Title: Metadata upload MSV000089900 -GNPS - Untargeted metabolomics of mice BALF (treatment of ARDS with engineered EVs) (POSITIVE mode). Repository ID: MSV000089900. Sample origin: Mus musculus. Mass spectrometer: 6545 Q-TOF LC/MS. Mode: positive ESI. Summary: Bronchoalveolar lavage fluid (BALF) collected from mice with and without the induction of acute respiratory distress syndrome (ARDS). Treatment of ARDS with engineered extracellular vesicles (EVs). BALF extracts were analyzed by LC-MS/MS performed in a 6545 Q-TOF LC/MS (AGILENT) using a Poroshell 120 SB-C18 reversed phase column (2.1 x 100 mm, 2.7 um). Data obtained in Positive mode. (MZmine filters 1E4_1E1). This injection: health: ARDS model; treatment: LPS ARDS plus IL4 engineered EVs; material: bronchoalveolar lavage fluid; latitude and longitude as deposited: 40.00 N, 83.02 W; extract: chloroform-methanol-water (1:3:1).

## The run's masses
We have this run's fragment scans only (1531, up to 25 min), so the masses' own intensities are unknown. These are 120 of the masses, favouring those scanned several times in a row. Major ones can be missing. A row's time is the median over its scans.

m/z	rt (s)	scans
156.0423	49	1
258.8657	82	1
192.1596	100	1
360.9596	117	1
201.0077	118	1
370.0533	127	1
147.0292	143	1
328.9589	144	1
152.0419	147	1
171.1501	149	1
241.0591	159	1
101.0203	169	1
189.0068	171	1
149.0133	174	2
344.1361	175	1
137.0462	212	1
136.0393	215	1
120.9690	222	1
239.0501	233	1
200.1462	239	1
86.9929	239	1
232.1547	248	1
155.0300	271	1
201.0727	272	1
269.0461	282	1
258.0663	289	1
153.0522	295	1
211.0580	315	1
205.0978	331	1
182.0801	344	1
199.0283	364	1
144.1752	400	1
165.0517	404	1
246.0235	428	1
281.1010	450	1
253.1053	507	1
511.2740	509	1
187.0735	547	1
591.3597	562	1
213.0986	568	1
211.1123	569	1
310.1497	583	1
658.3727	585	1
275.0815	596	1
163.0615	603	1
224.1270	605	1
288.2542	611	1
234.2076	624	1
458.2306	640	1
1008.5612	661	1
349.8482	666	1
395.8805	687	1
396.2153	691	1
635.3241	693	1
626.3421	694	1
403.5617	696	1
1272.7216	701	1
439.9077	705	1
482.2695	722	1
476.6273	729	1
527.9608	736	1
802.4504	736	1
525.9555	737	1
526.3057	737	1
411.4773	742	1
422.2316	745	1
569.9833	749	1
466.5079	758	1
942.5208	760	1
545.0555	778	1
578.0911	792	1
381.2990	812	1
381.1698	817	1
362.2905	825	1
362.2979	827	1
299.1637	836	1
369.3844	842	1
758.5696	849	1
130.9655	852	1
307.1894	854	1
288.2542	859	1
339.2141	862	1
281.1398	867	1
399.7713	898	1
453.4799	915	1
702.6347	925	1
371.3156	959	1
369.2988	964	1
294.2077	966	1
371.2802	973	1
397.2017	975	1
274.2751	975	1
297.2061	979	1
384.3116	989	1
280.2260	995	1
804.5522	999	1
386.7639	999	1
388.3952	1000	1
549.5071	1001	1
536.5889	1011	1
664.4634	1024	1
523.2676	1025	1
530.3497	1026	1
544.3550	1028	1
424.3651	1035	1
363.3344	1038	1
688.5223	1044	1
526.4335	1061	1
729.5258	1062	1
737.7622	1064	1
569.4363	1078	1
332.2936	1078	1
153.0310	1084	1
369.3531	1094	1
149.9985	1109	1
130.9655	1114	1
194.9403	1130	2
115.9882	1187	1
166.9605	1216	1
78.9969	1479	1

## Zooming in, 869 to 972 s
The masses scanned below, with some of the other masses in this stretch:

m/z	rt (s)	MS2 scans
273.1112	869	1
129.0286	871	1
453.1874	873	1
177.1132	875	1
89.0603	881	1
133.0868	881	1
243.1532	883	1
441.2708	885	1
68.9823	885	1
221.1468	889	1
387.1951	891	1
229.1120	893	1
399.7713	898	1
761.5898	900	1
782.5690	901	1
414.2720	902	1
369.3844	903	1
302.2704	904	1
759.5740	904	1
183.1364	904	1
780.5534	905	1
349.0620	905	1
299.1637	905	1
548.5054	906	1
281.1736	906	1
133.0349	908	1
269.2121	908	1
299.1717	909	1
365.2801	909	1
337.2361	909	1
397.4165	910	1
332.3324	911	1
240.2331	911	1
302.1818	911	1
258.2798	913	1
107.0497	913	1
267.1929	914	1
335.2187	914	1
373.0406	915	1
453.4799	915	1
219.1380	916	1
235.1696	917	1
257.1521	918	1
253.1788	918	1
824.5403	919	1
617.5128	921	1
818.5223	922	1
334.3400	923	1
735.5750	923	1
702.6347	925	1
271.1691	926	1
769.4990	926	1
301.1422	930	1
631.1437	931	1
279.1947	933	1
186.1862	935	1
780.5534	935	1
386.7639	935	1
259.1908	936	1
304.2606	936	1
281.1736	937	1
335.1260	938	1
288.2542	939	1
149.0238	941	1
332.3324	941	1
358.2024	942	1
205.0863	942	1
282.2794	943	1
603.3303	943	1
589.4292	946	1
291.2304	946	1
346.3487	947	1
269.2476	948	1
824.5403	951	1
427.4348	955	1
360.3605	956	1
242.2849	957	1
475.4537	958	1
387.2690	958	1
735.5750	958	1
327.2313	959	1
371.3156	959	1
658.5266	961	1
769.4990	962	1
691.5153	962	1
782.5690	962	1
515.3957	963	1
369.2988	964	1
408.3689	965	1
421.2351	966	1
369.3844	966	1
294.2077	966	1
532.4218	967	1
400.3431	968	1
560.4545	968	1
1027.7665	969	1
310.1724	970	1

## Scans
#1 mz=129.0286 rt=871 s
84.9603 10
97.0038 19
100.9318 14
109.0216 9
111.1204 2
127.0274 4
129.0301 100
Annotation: Reads as inorganic or metal-containing ion. This scan alone may not settle the call.

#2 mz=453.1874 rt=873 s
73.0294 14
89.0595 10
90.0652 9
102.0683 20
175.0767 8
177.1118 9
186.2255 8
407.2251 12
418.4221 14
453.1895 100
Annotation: No annotation.

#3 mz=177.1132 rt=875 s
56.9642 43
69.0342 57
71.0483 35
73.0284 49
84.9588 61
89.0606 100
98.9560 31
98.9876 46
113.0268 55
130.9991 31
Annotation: Ion formula probably C8H17O4+. Some main peaks are unassigned, so the spectrum may be mixed.

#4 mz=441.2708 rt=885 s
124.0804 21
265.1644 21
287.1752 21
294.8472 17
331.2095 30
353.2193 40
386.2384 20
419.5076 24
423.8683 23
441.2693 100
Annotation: Ion formula probably C20H41O10+.

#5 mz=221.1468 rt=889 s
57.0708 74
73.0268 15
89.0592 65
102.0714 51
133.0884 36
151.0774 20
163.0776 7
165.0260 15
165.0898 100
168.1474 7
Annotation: Unknown.

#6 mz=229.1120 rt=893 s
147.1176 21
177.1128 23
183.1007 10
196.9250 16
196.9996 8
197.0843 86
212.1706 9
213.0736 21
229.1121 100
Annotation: Neutral losses: CH4O to 197.0843.

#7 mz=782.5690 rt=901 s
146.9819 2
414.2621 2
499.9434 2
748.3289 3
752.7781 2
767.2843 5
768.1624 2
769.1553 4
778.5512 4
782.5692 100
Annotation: Ion formula probably C42H82NNaO8P+.

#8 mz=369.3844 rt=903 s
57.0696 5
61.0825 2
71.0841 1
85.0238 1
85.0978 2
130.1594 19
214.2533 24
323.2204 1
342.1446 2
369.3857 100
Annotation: Ion formula probably C23H49N2O+. This scan alone may not settle the call.
Peaks:
m/z 57.0696 C4H9+
m/z 130.1594 C8H20N+
m/z 214.2533 C14H32N+
m/z 369.3857 C23H49N2O+ precursor

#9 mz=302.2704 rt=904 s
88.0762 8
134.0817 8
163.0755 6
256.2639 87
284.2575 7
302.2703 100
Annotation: Ion C17H36NO3+, likely [M+H]+ of C17H35NO3; structure open. Class: Carboxylic acids and derivatives.
Peaks:
m/z 88.0762 C4H10NO+
m/z 134.0817 C5H12NO3+
m/z 256.2639 C16H34NO+ loss of CH2O2
m/z 284.2575 C17H34NO2+ loss of H2O
m/z 302.2703 C17H36NO3+ precursor

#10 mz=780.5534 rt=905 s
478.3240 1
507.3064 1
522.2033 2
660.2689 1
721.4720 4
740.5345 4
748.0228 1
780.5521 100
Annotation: Tentatively the lipid PC 34:2 (C42H80NO8P, [M+Na]+).

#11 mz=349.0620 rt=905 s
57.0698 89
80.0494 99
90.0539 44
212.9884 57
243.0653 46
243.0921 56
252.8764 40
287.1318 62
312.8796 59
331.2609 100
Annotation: Not annotated.

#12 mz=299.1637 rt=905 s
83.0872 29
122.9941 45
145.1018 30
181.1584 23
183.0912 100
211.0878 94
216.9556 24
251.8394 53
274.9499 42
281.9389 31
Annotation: Ion formula probably C17H24NaO3+. This ion alone may not settle the call. Some main peaks are unassigned, so the spectrum may be mixed.

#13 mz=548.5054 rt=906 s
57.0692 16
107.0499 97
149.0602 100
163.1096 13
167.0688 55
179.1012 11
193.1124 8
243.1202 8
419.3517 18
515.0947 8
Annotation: Likely Irganox 1076, CCCCCCCCCCCCCCCCCCOC(=O)CCc1cc(C(C)(C)C)c(O)c(C(C)(C)C)c1 or a close isomer (C35H62O3, [M+NH4]+). Class: Fatty Acyls.
Structure candidates for C35H62O3 [M+NH4]+, most likely first:
Irganox 1076, CCCCCCCCCCCCCCCCCCOC(=O)CCc1cc(C(C)(C)C)c(O)c(C(C)(C)C)c1 (35%)
octadecyl 3-(2,3-ditert-butyl-4-hydroxyphenyl)propanoate, CCCCCCCCCCCCCCCCCCOC(=O)CCc1ccc(O)c(C(C)(C)C)c1C(C)(C)C (5%)
not listed (60%)
Peaks:
m/z 57.0692 C4H9+
m/z 107.0499 C7H7O+
m/z 149.0602 C9H9O2+
m/z 419.3517 C27H47O3+

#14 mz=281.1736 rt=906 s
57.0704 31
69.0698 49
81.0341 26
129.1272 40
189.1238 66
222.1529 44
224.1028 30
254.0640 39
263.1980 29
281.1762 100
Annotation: No annotation.

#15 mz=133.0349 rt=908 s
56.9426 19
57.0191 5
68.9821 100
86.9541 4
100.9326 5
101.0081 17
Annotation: Likely magnesium adduct ion: MgC3H9O4+.

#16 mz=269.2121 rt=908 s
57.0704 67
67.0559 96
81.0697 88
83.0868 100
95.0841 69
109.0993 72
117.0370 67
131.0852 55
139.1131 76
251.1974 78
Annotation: Ion formula C16H29O3+; adduct and structure open. This scan alone may not settle the call. Some main peaks are unassigned, so the spectrum may be mixed.

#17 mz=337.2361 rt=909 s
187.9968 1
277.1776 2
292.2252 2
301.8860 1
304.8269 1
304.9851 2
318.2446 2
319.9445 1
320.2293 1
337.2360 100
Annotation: Ion formula probably C18H34NaO4+. This ion alone may not settle the call.

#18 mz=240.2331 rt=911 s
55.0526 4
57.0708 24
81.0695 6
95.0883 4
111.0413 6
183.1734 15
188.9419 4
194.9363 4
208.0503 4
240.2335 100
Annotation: Ion formula C15H30NO+; adduct and structure open.
Peaks:
m/z 57.0708 C4H9+
m/z 81.0695 C6H9+
m/z 183.1734 C12H23O+ loss of C3H7N
m/z 240.2335 C15H30NO+ precursor

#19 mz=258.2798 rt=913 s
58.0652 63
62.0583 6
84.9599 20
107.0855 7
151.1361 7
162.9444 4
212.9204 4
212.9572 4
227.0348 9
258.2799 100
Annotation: Ion formula probably C16H36NO+.
Peaks:
m/z 58.0652 C3H8N+
m/z 258.2799 C16H36NO+ precursor

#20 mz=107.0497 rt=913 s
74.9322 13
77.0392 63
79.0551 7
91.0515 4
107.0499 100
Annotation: Ion formula C7H7O+; adduct and structure open.
Peaks:
m/z 77.0392 C6H5+ loss of CH2O
m/z 79.0551 C6H7+ loss of CO
m/z 107.0499 C7H7O+ precursor

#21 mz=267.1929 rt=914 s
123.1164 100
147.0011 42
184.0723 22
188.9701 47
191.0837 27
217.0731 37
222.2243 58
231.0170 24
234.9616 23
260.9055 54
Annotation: Not annotated.

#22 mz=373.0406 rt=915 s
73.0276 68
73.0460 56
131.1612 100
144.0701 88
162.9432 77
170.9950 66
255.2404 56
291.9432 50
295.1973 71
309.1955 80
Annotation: Unknown.

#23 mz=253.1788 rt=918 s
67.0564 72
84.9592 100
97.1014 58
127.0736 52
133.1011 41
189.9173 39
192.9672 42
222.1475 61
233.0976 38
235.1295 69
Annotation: Unassigned.

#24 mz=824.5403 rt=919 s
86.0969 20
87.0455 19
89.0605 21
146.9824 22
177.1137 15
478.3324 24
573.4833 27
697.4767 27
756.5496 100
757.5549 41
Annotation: Unknown.

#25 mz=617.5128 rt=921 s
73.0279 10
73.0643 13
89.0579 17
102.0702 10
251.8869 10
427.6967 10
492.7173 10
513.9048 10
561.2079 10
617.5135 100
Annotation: Unassigned.

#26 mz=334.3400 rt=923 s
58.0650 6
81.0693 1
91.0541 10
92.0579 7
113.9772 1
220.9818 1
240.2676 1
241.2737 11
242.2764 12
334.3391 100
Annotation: No annotation.

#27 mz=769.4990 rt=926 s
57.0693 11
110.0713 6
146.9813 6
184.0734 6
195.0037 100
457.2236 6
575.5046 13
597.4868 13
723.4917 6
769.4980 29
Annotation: Ion C40H75NaO10P+, likely [M+Na]+ of C40H75O10P; structure open. Class: Glycerophospholipids.
Peaks:
m/z 57.0693 C4H9+
m/z 146.9813 C2H5NaO4P+
m/z 195.0037 C3H9NaO6P+
m/z 723.4917 C39H73NaO8P+ loss of CH2O2
m/z 769.4980 C40H75NaO10P+ precursor

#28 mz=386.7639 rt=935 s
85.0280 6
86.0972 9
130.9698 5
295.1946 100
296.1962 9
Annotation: Not annotated.

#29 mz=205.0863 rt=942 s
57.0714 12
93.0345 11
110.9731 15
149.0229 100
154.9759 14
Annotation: Ion formula C12H13O3+; adduct and structure open.
Peaks:
m/z 93.0345 C6H5O+
m/z 149.0229 C8H5O3+ loss of C4H8

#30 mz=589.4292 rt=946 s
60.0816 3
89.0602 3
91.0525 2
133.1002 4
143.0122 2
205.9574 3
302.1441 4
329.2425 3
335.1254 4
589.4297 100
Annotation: Unknown.

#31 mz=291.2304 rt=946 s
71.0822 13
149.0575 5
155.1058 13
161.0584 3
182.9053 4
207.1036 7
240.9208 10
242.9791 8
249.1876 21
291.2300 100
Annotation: Ion formula probably C17H32NaO2+. This ion alone may not settle the call.

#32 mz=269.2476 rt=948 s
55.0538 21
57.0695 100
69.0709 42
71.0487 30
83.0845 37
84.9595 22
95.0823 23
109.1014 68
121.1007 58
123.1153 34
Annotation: Ion formula C17H33O2+; adduct and structure open.
Peaks:
m/z 55.0538 C4H7+
m/z 57.0695 C4H9+
m/z 69.0709 C5H9+
m/z 71.0487 C4H7O+
m/z 83.0845 C6H11+
m/z 109.1014 C8H13+
m/z 121.1007 C9H13+

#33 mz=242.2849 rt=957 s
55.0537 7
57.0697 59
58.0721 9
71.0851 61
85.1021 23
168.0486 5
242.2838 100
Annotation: Ion formula C16H36N+; adduct and structure open. Class: Organonitrogen compounds.
Peaks:
m/z 55.0537 C4H7+
m/z 57.0697 C4H9+
m/z 71.0851 C5H11+
m/z 85.1021 C6H13+
m/z 242.2838 C16H36N+ precursor

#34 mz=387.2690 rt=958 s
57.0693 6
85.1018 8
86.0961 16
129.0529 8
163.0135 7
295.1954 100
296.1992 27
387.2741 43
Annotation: Tentative formulas, best first: C20H39N2O3S+ 0.23.

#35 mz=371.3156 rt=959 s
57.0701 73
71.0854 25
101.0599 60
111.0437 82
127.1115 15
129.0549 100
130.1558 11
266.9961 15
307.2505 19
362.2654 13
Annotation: Ion formula C22H43O4+; adduct and structure open.
Peaks:
m/z 57.0701 C4H9+
m/z 71.0854 C5H11+
m/z 101.0599 C5H9O2+
m/z 111.0437 C6H7O2+
m/z 127.1115 C8H15O+
m/z 129.0549 C6H9O3+

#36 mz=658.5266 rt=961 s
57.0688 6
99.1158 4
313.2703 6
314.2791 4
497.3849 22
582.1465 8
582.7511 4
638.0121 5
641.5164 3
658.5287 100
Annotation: [M+NH4]+ of C37H68O8; best candidate, uncertain: CCCCC(CC)C(=O)OCC(COC(=O)C(CC)CCCC)(COC(=O)C(CC)CCCC)COC(=O)C(CC)CCCC.

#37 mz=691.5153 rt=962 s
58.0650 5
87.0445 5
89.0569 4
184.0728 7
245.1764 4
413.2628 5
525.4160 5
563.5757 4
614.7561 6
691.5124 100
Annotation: Unassigned.

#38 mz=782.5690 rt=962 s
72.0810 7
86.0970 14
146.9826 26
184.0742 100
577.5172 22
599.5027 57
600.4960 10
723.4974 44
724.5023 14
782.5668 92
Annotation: Ion formula C42H82NNaO8P+; adduct and structure open. Class: Glycerophospholipids.
Peaks:
m/z 72.0810 C4H10N+
m/z 86.0970 C5H12N+
m/z 146.9826 C2H5NaO4P+
m/z 600.4960 C36H67NNaO4+
m/z 723.4974 C39H73NaO8P+ loss of C3H9N
m/z 782.5668 C42H82NNaO8P+ precursor

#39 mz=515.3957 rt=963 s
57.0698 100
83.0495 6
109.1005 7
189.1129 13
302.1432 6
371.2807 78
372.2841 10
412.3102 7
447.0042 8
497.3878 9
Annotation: Ion C29H55O7+, likely [M+H]+ of C29H54O7; structure open.
Peaks:
m/z 57.0698 C4H9+
m/z 83.0495 C5H7O+
m/z 109.1005 C8H13+
m/z 189.1129 C9H17O4+
m/z 371.2807 C21H39O5+

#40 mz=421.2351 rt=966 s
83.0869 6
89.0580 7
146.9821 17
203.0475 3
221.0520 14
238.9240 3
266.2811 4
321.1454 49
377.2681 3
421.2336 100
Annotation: [M+Na]+ of C18H39O7P; best candidate, uncertain: Tri(butoxyethyl)phosphate, CCCCOCCOP(=O)(OCCOCCCC)OCCOCCCC.
Structure candidates for C18H39O7P [M+Na]+, most likely first:
Tri(butoxyethyl)phosphate, CCCCOCCOP(=O)(OCCOCCCC)OCCOCCCC (68%)
not listed (32%)
Peaks:
m/z 146.9821 C2H5NaO4P+
m/z 321.1454 C12H27NaO6P+
m/z 421.2336 C18H39NaO7P+ precursor

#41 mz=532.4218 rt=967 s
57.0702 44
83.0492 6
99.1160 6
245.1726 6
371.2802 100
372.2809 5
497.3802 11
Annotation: Elutes with scan 39, and together they fit one molecule, C29H54O7, as [M+H]+ there and [M+NH4]+ here. Tentatively CCCCC(CC)C(=O)OCC(CO)(COC(=O)C(CC)CCCC)COC(=O)C(CC)CCCC or a related isomer (C29H54O7, [M+NH4]+). Class: Fatty Acyls.
Structure candidates for C29H54O7 [M+NH4]+, most likely first:
CCCCC(CC)C(=O)OCC(CO)(COC(=O)C(CC)CCCC)COC(=O)C(CC)CCCC (39%)
CCCC(CCC)C(=O)OCC(CO)(COC(=O)C(CCC)CCC)COC(=O)C(CCC)CCC (in silico) (5%)
CCCCCCCC(=O)OCC(CO)(COC(=O)CCCCCCC)COC(=O)CCCCCCC (3%)
not listed (53%)
Peaks:
m/z 57.0702 C4H9+
m/z 83.0492 C5H7O+
m/z 99.1160 C7H15+
m/z 371.2802 C21H39O5+

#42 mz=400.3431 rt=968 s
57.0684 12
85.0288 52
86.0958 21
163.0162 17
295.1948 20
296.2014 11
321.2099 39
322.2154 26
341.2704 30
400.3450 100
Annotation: [M+H]+ of CAR 16:0, C23H45NO4 (rule-based lipid annotation). The spectrum gives chain length, not branching or attachment site.
Peaks:
m/z 85.0288 C4H5O2+
m/z 86.0958 C5H12N+
m/z 341.2704 C20H37O4+ loss of C3H9N
m/z 400.3450 C23H46NO4+ precursor

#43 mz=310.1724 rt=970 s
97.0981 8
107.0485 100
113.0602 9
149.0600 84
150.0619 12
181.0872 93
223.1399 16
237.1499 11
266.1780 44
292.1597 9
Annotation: No annotation.

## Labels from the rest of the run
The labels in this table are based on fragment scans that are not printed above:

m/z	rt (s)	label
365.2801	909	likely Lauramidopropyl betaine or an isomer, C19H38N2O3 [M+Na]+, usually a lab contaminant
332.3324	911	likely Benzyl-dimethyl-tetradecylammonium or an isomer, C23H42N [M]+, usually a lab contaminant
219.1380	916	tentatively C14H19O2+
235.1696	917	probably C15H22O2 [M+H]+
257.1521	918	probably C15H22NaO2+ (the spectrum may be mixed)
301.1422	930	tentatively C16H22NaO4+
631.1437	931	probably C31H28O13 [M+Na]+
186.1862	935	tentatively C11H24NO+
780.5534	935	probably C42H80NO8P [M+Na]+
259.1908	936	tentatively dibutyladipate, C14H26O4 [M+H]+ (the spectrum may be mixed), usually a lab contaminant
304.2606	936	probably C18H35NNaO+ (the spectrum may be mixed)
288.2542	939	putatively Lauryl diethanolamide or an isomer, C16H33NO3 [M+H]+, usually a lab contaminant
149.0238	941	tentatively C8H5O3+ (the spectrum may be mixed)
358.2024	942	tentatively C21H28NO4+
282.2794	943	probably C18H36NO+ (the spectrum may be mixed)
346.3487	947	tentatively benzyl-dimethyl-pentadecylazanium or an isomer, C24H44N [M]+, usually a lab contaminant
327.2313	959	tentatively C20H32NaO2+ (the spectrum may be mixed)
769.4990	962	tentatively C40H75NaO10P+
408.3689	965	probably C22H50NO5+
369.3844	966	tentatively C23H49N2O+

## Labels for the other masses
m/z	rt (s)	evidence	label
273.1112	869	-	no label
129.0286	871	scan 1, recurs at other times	probably an inorganic or metal-containing ion (perhaps background, or a peak's tail)
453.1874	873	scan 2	no label
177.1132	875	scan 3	tentatively C8H17O4+ (the spectrum may be mixed)
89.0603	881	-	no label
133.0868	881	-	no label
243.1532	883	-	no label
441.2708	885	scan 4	tentatively C20H41O10+
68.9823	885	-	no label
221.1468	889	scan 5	no label
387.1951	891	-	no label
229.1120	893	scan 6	no label
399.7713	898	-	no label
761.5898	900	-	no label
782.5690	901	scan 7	tentatively C42H82NNaO8P+
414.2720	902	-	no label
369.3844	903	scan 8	tentatively C23H49N2O+
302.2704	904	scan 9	probably C17H35NO3 [M+H]+
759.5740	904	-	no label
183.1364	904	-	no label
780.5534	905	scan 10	tentatively PC 34:2, C42H80NO8P [M+Na]+
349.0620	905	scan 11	no label
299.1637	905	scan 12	tentatively C17H24NaO3+ (the spectrum may be mixed)
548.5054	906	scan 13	likely Irganox 1076 or an isomer, C35H62O3 [M+NH4]+, usually a lab contaminant
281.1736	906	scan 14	no label
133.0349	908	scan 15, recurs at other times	probably a magnesium adduct ion (perhaps background, or a peak's tail)
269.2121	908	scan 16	probably C16H29O3+ (the spectrum may be mixed)
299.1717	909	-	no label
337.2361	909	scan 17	tentatively C18H34NaO4+
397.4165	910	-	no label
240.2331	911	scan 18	C15H30NO+
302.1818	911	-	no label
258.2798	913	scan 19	tentatively C16H36NO+
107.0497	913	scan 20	C7H7O+
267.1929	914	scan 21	no label
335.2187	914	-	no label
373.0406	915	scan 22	no label
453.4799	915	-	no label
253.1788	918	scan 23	no label
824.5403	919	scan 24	no label
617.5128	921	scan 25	no label
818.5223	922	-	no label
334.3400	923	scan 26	no label
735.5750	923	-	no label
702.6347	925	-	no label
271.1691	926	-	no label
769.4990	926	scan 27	probably C40H75O10P [M+Na]+
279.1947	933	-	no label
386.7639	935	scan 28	no label
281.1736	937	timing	probably [M+Na]+ of the molecule that gives 259.1908 (tentatively dibutyladipate), usually a lab contaminant
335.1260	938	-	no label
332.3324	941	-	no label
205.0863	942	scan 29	C12H13O3+
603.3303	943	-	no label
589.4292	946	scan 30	no label
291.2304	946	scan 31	tentatively C17H32NaO2+
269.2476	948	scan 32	C17H33O2+
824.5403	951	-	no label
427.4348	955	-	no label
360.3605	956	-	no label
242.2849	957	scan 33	C16H36N+
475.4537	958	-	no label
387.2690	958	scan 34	no label
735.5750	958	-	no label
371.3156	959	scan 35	C22H43O4+
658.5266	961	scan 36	tentatively CCCCC(CC)C(=O)OCC(COC(=O)C(CC)CCCC)(COC(=O)C(CC)CCCC)COC(=O)C(CC)CCCC, C37H68O8 [M+NH4]+, usually a lab contaminant
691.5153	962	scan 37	no label
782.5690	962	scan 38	C42H82NNaO8P+
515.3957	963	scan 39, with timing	probably [M+H]+ of the molecule that gives 532.4218 (C29H54O7), usually a lab contaminant
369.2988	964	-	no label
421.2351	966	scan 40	tentatively Tri(butoxyethyl)phosphate, C18H39O7P [M+Na]+, usually a lab contaminant
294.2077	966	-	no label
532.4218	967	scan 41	tentatively CCCCC(CC)C(=O)OCC(CO)(COC(=O)C(CC)CCCC)COC(=O)C(CC)CCCC or an isomer, C29H54O7 [M+NH4]+, usually a lab contaminant
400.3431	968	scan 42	CAR 16:0, C23H45NO4 [M+H]+
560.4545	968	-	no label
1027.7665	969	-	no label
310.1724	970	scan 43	no label

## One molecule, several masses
- At 936 s, 2 masses probably come from one molecule, tentatively dibutyladipate (C14H26O4), usually a lab contaminant: 259.1908 [M+H]+ and 281.1736 [M+Na]+.
- At 967 s, 2 masses probably come from one molecule, tentatively CCCCC(CC)C(=O)OCC(CO)(COC(=O)C(CC)CCCC)COC(=O)C(CC)CCCC or an isomer (C29H54O7), usually a lab contaminant: 532.4218 [M+NH4]+ and 515.3957 [M+H]+.